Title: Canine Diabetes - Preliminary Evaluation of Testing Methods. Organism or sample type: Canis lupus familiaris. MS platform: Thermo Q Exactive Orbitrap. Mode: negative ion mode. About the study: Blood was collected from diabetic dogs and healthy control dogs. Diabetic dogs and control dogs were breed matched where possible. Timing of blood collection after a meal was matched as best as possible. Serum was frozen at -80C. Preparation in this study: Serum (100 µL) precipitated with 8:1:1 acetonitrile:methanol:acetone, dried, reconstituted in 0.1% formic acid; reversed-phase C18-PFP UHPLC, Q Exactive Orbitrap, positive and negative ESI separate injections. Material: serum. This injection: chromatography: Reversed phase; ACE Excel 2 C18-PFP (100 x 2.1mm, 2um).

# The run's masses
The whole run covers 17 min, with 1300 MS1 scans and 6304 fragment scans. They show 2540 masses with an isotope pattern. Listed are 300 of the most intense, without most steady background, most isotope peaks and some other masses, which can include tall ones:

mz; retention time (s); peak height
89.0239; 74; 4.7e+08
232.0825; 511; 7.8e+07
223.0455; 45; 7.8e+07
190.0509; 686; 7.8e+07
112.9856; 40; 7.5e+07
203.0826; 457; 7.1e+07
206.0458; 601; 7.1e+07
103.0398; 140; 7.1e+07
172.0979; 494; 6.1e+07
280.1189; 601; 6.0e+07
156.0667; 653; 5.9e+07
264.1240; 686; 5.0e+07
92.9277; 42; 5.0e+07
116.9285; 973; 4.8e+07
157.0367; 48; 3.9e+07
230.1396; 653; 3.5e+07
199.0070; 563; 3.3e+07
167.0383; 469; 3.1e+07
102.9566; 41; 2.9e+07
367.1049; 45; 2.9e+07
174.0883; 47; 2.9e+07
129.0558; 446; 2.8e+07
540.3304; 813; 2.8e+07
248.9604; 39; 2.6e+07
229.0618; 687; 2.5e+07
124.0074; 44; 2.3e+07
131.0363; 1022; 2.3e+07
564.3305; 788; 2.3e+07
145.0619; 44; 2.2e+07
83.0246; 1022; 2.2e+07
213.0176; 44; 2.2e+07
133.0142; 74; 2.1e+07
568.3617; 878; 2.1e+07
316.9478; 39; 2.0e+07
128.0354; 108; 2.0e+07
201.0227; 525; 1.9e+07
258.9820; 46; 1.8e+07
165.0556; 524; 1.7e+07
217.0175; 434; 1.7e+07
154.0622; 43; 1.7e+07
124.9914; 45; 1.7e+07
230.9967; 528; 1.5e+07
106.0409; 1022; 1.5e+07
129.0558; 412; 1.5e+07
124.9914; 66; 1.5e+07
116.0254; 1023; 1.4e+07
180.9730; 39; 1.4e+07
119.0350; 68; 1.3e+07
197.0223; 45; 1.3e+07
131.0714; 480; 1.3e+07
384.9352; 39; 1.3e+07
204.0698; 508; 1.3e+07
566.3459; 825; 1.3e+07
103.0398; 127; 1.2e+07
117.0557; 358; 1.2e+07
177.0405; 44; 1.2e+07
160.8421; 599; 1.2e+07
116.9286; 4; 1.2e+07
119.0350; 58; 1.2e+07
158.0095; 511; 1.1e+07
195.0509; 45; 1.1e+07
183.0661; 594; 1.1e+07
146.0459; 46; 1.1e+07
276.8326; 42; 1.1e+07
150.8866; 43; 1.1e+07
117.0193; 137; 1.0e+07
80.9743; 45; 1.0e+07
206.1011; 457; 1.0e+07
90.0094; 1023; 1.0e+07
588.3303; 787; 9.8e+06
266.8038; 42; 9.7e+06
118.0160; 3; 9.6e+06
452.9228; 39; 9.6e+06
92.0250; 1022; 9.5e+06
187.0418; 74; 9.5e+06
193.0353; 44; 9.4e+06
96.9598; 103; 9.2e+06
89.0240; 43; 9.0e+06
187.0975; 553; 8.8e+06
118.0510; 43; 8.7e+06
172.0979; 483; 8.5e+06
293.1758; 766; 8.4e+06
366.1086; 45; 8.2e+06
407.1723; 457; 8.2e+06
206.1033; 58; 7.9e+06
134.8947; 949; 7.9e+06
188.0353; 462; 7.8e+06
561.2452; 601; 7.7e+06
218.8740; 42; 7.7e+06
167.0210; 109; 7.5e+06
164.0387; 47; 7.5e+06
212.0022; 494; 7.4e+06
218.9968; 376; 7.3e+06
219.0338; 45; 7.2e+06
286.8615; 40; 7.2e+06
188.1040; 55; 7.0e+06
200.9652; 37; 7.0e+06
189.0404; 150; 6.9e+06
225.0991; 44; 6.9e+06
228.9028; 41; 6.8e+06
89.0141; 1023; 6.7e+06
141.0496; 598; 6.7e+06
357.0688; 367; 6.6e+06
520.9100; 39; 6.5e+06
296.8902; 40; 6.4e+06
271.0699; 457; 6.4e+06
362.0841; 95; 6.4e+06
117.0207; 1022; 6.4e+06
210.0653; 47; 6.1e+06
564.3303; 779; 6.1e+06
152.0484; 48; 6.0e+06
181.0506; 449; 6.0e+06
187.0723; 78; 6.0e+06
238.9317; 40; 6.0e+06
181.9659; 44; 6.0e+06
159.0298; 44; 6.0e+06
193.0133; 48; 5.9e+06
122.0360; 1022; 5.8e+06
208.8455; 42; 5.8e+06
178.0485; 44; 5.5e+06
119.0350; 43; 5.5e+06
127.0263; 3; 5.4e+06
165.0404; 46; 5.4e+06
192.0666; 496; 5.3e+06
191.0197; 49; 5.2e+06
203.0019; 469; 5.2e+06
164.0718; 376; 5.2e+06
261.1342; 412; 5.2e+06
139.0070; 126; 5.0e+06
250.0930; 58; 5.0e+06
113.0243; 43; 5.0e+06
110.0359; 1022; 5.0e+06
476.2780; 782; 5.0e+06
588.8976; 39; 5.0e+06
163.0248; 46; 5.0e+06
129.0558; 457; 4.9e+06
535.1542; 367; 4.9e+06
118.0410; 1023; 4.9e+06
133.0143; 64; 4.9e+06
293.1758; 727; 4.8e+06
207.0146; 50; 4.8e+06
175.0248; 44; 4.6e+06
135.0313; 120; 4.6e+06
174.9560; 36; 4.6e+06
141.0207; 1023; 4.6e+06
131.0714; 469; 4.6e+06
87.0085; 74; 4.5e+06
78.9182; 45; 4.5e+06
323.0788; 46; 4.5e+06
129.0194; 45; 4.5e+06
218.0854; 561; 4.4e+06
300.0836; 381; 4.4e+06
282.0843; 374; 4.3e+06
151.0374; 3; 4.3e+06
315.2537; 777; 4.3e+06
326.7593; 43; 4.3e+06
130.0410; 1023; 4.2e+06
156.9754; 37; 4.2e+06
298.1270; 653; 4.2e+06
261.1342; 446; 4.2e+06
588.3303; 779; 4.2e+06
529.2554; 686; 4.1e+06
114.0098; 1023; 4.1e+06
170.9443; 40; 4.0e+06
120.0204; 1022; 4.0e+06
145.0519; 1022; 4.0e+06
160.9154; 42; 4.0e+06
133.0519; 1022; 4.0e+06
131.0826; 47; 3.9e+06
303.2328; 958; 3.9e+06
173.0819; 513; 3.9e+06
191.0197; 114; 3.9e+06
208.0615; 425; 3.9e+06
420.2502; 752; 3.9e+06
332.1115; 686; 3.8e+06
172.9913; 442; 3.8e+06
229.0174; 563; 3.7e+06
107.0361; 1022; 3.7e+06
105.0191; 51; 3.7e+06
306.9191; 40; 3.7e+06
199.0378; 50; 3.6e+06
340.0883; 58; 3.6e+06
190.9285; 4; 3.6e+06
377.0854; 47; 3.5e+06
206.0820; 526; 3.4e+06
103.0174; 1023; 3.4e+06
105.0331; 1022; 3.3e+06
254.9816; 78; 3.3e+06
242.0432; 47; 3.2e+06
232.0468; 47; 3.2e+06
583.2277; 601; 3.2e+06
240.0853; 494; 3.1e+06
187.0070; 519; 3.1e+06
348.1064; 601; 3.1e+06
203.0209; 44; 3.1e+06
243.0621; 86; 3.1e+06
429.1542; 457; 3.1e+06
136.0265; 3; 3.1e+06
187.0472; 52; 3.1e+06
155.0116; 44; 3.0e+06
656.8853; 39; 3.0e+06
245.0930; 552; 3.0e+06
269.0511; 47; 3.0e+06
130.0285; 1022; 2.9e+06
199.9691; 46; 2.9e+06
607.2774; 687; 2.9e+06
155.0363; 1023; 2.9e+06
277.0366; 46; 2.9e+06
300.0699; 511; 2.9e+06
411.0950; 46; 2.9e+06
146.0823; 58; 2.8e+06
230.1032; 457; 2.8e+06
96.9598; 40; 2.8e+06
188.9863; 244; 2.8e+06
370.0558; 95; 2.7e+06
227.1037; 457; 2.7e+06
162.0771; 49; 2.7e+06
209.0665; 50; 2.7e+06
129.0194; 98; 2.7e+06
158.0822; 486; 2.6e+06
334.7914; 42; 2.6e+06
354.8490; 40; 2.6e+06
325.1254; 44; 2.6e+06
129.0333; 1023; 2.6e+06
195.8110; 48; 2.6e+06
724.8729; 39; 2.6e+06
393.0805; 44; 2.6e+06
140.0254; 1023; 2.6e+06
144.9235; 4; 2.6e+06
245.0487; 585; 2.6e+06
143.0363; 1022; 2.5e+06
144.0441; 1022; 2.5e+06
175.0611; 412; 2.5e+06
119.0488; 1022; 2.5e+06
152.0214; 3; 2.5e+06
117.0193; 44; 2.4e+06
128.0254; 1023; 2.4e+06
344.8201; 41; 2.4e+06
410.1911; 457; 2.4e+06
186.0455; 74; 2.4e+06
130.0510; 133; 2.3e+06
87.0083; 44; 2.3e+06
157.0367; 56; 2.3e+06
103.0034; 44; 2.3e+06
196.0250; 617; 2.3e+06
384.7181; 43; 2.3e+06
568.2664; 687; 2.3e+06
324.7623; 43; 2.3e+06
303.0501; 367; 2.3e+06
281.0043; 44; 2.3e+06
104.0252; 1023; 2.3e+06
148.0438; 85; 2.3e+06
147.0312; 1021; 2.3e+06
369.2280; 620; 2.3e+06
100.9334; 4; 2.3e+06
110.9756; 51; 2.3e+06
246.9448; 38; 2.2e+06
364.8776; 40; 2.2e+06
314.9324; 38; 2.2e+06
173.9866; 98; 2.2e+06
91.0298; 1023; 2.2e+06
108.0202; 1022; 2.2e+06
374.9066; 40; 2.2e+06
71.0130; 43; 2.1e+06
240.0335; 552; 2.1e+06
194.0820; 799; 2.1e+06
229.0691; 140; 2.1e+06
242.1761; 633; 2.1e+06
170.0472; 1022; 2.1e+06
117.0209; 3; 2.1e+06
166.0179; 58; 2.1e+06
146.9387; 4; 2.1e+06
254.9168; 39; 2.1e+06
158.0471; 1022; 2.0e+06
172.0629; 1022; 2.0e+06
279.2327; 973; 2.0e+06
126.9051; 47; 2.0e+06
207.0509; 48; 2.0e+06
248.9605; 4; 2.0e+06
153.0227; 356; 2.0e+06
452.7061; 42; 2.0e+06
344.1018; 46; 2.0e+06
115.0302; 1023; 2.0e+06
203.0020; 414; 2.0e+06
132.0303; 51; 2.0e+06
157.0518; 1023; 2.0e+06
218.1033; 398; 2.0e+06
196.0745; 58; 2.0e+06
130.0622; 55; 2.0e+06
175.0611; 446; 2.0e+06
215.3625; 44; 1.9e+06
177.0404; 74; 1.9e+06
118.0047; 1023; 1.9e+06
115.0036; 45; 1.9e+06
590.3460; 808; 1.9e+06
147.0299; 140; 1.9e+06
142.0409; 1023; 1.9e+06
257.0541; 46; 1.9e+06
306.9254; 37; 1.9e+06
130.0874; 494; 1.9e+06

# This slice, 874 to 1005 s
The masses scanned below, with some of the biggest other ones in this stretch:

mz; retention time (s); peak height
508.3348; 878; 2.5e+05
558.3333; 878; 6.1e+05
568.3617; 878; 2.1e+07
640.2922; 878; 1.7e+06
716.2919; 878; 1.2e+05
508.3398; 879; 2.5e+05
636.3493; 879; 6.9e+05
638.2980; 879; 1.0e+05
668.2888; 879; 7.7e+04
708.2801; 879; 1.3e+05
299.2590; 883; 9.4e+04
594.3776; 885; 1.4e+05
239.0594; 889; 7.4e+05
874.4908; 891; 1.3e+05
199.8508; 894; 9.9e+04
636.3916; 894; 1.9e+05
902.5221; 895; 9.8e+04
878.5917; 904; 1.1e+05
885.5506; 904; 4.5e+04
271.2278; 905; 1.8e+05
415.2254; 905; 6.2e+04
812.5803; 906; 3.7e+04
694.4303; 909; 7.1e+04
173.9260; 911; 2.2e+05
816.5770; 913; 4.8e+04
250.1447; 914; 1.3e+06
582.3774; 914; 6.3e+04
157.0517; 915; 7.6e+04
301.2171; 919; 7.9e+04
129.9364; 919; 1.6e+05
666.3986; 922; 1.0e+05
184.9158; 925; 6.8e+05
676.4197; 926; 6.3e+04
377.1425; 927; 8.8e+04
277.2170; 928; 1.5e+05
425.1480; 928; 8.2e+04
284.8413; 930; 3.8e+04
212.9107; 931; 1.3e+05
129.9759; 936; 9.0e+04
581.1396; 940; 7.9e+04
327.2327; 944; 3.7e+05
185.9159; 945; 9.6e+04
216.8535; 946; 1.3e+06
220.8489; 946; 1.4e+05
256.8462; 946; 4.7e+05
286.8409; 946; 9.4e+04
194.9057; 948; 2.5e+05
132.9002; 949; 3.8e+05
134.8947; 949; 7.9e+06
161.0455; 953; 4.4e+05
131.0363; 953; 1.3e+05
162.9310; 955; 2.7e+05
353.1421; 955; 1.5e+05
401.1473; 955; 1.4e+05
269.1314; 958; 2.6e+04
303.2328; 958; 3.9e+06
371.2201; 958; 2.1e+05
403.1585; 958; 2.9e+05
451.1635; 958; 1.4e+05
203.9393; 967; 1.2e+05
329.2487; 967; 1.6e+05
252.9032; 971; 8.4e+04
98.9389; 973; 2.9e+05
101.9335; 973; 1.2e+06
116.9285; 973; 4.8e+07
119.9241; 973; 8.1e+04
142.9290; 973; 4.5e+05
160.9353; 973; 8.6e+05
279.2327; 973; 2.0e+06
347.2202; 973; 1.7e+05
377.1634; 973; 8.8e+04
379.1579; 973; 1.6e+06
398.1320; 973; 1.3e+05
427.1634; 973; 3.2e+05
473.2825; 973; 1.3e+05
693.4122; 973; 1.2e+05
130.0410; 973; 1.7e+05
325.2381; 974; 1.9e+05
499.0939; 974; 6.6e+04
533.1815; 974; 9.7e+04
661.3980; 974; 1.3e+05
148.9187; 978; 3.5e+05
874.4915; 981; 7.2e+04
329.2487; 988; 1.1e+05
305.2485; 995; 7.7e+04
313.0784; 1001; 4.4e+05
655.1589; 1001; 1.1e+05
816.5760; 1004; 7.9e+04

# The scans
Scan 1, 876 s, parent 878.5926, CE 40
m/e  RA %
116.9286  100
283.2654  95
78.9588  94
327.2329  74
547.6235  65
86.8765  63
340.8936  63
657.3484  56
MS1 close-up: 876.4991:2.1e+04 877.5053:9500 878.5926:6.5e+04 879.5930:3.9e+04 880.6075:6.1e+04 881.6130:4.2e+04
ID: Ion formula probably C49H85NO10P-. A better scan would help confirm this.

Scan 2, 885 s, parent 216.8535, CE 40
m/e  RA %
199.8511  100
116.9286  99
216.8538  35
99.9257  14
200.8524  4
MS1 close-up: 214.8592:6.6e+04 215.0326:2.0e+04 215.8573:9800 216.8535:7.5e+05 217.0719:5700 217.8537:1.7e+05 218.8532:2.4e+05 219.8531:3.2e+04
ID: Reads as inorganic or metal-containing ion. Confidence 0.80.

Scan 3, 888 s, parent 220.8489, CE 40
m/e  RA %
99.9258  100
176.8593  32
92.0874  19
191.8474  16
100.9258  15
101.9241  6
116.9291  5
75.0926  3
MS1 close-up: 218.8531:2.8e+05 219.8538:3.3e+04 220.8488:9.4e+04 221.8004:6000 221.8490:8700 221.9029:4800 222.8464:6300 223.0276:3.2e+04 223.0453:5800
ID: Reads as inorganic or metal-containing ion. Confidence 0.80.

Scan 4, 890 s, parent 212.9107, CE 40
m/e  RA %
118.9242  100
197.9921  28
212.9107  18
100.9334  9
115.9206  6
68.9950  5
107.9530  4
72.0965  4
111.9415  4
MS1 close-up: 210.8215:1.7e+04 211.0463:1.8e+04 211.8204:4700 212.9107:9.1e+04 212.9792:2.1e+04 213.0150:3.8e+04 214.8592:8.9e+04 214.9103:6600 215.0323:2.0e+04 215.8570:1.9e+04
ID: Reads as inorganic or metal-containing ion. Confidence 0.80.

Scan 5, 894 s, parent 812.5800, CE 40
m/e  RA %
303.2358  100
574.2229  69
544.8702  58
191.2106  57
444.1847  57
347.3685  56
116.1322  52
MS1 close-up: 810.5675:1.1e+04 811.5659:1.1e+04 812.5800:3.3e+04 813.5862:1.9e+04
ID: Ion formula C45H83NO9P-; adduct and structure open. A better scan would help confirm this. Some main peaks are unassigned, so the spectrum may be mixed.

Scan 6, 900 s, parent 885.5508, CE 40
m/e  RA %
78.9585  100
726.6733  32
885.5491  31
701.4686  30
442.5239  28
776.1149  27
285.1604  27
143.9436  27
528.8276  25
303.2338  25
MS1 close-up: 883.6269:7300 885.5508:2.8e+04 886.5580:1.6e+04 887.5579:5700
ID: Ion formula probably C47H82O13P-. A better scan would help confirm this.

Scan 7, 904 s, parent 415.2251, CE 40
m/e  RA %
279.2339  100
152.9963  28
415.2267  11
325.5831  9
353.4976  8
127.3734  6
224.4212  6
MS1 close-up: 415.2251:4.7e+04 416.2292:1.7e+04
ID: Tentatively CPA(18:2(9Z,12Z)/0:0), CCCCCC=CCC=CCCCCCCCC(=O)OCC1COP(=O)(O)O1 or a related isomer (C21H37O6P, [M-H]-). Confidence 0.69.
Peak formulas, by exact mass: 152.9963 C3H6O5P-; 279.2339 C18H31O2-; 415.2267 C21H36O6P- (precursor)

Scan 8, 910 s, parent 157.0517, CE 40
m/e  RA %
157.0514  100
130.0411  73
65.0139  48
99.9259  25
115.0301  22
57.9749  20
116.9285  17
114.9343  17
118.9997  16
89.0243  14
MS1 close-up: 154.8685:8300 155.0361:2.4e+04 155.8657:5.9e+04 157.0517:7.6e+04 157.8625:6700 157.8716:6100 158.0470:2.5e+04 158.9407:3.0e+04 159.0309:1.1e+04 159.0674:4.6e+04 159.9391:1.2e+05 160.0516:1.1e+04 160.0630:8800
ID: Likely formula C8H6N4 ([M-H]-, ion C8H5N4-). Confidence 0.94.
Ranked candidates for C8H6N4 [M-H]-: 13% [3-(cyanoamino)phenyl]cyanamide, N#CNc1cccc(NC#N)c1; 7% [2-(cyanoamino)phenyl]cyanamide, N#CNc1ccccc1NC#N; 80% other
Peak formulas, by exact mass: 65.0139 C3HN2- loss of C5H4N2; 130.0411 C7H4N3- loss of HCN; 157.0514 C8H5N4- (precursor)

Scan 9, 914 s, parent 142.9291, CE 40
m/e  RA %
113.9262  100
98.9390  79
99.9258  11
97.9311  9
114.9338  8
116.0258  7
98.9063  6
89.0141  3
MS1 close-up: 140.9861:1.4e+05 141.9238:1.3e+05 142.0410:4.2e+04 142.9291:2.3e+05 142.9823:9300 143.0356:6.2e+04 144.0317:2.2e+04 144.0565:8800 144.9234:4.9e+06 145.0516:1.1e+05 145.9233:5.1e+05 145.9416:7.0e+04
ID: Reads as inorganic or metal-containing ion. Confidence 0.80.

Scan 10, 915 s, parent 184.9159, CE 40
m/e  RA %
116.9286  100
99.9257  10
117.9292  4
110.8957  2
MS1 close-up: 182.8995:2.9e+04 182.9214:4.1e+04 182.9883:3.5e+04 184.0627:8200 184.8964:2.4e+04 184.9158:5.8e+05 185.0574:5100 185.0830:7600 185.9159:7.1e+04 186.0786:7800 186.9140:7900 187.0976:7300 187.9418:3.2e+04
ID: Reads as inorganic or metal-containing ion. Confidence 0.80.

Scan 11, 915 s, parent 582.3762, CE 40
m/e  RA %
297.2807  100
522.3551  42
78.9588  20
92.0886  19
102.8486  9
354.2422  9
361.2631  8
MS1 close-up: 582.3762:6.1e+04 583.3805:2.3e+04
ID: Fragments are those of a lysophosphatidylcholine. Mass fits LPC 19:0, C27H56NO7P, as [M+HCOO]-.
Peak formulas, by exact mass: 78.9588 O3P-; 297.2807 C19H37O2-; 354.2422 C16H37NO5P-

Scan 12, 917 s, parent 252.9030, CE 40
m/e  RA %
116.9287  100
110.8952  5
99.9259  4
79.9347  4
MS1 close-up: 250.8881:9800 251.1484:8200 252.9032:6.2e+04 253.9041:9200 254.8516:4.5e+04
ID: Reads as inorganic or metal-containing ion. A better scan would help confirm this. Confidence 0.78.

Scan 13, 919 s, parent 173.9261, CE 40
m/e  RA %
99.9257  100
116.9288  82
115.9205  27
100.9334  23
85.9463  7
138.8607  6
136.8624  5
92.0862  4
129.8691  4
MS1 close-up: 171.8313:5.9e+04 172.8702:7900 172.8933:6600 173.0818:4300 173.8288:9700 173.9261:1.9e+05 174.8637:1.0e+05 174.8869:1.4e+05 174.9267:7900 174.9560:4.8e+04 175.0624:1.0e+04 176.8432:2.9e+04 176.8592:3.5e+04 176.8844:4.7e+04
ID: Reads as inorganic or metal-containing ion. Confidence 0.80.

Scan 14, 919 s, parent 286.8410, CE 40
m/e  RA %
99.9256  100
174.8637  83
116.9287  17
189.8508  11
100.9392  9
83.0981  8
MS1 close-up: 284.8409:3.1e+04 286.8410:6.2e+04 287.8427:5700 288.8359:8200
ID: Reads as inorganic or metal-containing ion. Confidence 0.80.

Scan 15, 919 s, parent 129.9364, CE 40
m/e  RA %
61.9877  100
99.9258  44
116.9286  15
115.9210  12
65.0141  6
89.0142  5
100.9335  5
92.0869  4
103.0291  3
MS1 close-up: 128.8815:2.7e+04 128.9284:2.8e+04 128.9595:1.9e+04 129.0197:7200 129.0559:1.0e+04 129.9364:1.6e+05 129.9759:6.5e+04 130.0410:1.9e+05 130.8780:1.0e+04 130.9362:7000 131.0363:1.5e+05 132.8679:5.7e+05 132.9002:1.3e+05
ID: Reads as inorganic or metal-containing ion. Confidence 0.80. The spectrum may be mixed.

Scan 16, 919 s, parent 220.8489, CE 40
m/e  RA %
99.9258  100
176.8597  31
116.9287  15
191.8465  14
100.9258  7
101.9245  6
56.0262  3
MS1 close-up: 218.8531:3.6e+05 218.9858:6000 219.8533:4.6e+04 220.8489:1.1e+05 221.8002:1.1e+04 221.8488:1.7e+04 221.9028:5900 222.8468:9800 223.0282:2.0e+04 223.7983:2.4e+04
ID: Reads as inorganic or metal-containing ion. Confidence 0.80.

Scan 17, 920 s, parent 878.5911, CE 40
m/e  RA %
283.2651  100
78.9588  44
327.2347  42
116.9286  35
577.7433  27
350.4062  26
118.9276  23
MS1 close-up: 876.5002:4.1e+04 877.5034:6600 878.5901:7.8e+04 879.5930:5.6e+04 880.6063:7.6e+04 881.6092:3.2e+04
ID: Ion formula probably C49H85NO10P-.

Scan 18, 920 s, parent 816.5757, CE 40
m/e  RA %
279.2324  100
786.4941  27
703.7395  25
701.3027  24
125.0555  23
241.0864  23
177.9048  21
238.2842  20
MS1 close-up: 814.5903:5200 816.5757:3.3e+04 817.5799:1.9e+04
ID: Ion formula probably C44H83NO10P-.

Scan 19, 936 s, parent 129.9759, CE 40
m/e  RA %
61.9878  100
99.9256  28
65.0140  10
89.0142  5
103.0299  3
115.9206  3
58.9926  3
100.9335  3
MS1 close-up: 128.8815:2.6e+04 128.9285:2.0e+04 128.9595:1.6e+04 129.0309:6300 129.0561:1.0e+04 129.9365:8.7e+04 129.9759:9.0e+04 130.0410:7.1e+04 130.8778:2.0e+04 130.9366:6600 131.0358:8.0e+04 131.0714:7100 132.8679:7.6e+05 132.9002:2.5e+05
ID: Reads as inorganic or metal-containing ion. Confidence 0.80. The spectrum may be mixed.

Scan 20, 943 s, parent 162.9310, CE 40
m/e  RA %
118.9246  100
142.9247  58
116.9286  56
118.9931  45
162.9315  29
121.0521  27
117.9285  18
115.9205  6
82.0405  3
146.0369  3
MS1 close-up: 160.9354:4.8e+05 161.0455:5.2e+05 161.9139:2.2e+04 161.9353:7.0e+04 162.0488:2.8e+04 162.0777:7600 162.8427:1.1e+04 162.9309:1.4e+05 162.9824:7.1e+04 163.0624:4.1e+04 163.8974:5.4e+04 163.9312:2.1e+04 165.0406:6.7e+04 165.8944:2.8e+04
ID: Reads as inorganic or metal-containing ion. Confidence 0.80.

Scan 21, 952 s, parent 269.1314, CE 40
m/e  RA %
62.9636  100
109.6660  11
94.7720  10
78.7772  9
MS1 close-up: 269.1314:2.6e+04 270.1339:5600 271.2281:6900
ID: Ion formula probably C14H22O3P-. A better scan would help confirm this. Confidence 0.74.

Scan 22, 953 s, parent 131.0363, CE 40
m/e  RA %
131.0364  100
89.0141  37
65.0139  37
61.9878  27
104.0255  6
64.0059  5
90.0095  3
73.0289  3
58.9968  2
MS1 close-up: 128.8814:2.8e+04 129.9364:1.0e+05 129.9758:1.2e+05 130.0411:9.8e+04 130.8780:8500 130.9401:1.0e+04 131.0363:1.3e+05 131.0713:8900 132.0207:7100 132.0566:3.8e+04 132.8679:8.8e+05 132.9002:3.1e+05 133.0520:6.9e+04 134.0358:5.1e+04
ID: Ion formula C6H3N4-; adduct and structure open. Confidence 1.00. Class: Organonitrogen compounds.
Peak formulas, by exact mass: 64.0059 C3N2-•; 65.0139 C3HN2- loss of C3H2N2; 90.0095 C4N3- loss of C2H3N; 131.0364 C6H3N4- (precursor)

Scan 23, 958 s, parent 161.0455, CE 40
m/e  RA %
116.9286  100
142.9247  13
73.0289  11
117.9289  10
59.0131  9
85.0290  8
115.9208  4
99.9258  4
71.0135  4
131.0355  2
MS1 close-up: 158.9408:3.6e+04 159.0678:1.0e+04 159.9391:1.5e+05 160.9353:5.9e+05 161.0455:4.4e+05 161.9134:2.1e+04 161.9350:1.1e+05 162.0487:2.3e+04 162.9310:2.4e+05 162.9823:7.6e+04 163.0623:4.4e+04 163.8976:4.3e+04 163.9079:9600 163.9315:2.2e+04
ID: Reads as inorganic or metal-containing ion. Confidence 0.80. The spectrum may be mixed.

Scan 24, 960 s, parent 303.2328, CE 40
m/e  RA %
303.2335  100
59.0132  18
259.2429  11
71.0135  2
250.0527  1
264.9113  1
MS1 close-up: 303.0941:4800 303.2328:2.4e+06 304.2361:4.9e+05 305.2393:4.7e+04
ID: Ion formula C20H31O2-; adduct and structure open. Confidence 0.98. Class: Fatty Acyls. Possibly formed in the source.
Peak formulas, by exact mass: 59.0132 C2H3O2-; 71.0135 C3H3O2-; 259.2429 C19H31- loss of CO2; 303.2335 C20H31O2- (precursor)

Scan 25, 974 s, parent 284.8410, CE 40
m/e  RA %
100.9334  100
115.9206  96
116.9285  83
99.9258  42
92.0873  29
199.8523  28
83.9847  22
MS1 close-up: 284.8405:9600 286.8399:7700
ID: Reads as inorganic or metal-containing ion. Confidence 0.65.

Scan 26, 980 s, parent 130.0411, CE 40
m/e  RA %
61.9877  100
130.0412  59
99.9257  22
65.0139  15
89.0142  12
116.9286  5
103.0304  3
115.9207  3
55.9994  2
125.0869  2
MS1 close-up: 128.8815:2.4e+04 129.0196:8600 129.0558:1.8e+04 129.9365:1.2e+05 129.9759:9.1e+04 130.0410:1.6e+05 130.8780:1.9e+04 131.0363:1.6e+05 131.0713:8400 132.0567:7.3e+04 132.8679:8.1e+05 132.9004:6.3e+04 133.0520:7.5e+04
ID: Ion formula probably C7H4N3-. Some main peaks are unassigned, so the spectrum may be mixed. The spectrum may be mixed.

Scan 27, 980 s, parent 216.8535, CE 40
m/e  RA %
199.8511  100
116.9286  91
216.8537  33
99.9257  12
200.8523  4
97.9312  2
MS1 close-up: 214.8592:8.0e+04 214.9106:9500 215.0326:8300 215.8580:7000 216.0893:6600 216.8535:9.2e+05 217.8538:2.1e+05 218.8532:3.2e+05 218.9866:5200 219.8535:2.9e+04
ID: Reads as inorganic or metal-containing ion. Confidence 0.80.

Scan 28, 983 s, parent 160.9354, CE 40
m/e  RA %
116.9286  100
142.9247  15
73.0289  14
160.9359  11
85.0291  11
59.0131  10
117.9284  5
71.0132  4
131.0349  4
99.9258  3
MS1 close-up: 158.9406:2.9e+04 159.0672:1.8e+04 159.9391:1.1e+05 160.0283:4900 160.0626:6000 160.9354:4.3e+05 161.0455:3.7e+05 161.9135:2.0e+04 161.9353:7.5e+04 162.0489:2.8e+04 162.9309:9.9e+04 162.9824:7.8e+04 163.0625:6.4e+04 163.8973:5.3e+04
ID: Reads as inorganic or metal-containing ion. Confidence 0.80.

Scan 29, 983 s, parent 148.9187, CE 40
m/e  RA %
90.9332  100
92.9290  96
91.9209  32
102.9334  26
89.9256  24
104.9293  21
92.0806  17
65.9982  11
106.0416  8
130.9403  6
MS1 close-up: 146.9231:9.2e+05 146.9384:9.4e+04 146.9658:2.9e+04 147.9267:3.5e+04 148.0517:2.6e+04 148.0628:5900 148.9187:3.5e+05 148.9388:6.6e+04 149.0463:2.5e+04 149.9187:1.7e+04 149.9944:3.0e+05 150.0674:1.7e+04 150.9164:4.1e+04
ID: Reads as inorganic or metal-containing ion. Confidence 0.80.

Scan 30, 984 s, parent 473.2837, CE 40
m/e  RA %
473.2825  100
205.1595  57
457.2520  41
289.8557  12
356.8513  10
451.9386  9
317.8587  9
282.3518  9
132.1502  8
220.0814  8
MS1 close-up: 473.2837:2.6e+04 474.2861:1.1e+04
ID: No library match. No confident formula.

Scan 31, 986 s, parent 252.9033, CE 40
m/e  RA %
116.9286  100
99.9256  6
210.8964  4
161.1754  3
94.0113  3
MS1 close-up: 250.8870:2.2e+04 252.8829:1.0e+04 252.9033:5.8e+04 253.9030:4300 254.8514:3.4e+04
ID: Reads as inorganic or metal-containing ion. Confidence 0.65.

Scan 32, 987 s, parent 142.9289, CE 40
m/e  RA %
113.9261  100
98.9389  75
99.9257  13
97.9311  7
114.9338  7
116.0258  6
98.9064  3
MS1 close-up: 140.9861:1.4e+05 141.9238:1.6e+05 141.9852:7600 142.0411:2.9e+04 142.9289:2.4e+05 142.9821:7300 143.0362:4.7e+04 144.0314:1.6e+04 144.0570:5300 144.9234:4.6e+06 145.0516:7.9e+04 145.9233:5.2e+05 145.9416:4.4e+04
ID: Reads as inorganic or metal-containing ion. Confidence 0.80.

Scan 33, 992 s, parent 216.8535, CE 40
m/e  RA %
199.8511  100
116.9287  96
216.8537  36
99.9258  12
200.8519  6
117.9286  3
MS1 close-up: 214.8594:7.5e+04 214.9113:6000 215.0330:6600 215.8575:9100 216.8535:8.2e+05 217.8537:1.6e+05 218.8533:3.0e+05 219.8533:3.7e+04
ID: Reads as inorganic or metal-containing ion. Confidence 0.80.

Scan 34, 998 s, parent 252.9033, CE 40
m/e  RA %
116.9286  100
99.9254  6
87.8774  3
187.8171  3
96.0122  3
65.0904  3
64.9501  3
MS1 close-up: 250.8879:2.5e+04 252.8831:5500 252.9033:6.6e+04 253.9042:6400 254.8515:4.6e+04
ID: Reads as inorganic or metal-containing ion. Confidence 0.65.

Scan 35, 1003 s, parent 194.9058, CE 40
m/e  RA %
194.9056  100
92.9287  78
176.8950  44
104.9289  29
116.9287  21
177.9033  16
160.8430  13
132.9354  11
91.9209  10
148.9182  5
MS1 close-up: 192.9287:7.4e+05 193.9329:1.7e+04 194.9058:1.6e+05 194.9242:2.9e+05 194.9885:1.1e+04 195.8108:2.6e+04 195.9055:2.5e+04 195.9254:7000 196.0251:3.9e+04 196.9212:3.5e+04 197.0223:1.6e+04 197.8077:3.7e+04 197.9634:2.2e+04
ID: Reads as inorganic or metal-containing ion. Confidence 0.80. The spectrum may be mixed.

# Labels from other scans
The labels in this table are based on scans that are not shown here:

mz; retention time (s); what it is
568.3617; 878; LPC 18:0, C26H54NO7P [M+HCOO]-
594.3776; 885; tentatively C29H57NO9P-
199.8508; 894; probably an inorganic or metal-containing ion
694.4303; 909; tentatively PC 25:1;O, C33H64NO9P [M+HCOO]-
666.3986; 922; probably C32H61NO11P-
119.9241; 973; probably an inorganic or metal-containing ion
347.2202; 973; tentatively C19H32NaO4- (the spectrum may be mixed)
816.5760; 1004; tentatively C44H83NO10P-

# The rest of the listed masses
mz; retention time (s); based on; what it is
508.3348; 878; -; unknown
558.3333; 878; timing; probably [M+Cl]- of the molecule that gives 568.3617 (LPC 18:0)
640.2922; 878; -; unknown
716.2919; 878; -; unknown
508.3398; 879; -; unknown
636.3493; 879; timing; probably [M+HCOO+HCOONa]- of the molecule that gives 568.3617 (LPC 18:0)
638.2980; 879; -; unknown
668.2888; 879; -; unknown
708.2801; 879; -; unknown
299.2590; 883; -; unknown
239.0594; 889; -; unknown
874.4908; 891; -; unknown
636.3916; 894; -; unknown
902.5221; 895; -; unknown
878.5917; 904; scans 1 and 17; tentatively C49H85NO10P-
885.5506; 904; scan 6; tentatively C47H82O13P-
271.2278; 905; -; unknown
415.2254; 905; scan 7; tentatively CPA(18:2(9Z,12Z)/0:0) or an isomer, C21H37O6P [M-H]-
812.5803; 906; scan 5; probably C45H83NO9P- (the spectrum may be mixed)
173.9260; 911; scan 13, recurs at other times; probably an inorganic or metal-containing ion (perhaps background, or a peak's tail)
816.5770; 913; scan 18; tentatively C44H83NO10P-
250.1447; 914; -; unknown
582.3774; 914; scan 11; LPC 19:0, C27H56NO7P [M+HCOO]-
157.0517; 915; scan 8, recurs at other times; probably C8H6N4 [M-H]- (perhaps background, or a peak's tail)
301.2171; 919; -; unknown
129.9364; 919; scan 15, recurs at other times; probably an inorganic or metal-containing ion (perhaps background, or a peak's tail)
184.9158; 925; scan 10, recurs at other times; probably an inorganic or metal-containing ion (perhaps background, or a peak's tail)
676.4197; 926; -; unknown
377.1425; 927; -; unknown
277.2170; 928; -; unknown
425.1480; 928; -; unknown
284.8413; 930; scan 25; probably an inorganic or metal-containing ion
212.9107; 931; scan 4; probably an inorganic or metal-containing ion
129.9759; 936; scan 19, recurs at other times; probably an inorganic or metal-containing ion (perhaps background, or a peak's tail)
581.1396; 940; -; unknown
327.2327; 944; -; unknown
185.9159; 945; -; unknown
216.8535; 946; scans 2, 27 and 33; probably an inorganic or metal-containing ion
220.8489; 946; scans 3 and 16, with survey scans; probably an isotope peak of 218.8532
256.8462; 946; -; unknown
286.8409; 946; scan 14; probably an inorganic or metal-containing ion
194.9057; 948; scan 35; probably an inorganic or metal-containing ion
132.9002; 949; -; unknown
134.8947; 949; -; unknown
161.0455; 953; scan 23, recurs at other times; probably an inorganic or metal-containing ion (perhaps background, or a peak's tail)
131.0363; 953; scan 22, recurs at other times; C6H3N4- (perhaps background, or a peak's tail)
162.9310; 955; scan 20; probably an inorganic or metal-containing ion
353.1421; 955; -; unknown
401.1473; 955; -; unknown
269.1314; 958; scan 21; tentatively C14H22O3P-
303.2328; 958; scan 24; C20H31O2-
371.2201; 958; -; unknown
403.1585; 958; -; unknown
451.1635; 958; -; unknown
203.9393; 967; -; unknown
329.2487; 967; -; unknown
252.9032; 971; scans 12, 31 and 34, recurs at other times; probably an inorganic or metal-containing ion (perhaps background, or a peak's tail)
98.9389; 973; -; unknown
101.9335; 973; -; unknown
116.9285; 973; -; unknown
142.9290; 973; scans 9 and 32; probably an inorganic or metal-containing ion
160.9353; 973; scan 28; probably an inorganic or metal-containing ion
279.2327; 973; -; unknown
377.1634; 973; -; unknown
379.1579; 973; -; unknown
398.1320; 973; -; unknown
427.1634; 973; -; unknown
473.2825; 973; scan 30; unknown
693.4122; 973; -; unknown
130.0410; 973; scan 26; tentatively C7H4N3- (the spectrum may be mixed)
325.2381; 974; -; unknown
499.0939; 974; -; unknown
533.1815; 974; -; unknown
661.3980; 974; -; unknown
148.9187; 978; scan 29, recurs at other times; probably an inorganic or metal-containing ion (perhaps background, or a peak's tail)
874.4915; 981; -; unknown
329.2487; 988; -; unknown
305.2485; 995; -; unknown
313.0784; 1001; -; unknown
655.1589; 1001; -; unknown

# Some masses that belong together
- At 878 s, 3 masses probably come from one molecule, LPC 18:0 (C26H54NO7P): 568.3617 [M+HCOO]-, 558.3333 [M+Cl]- and 636.3493 [M+HCOO+HCOONa]-.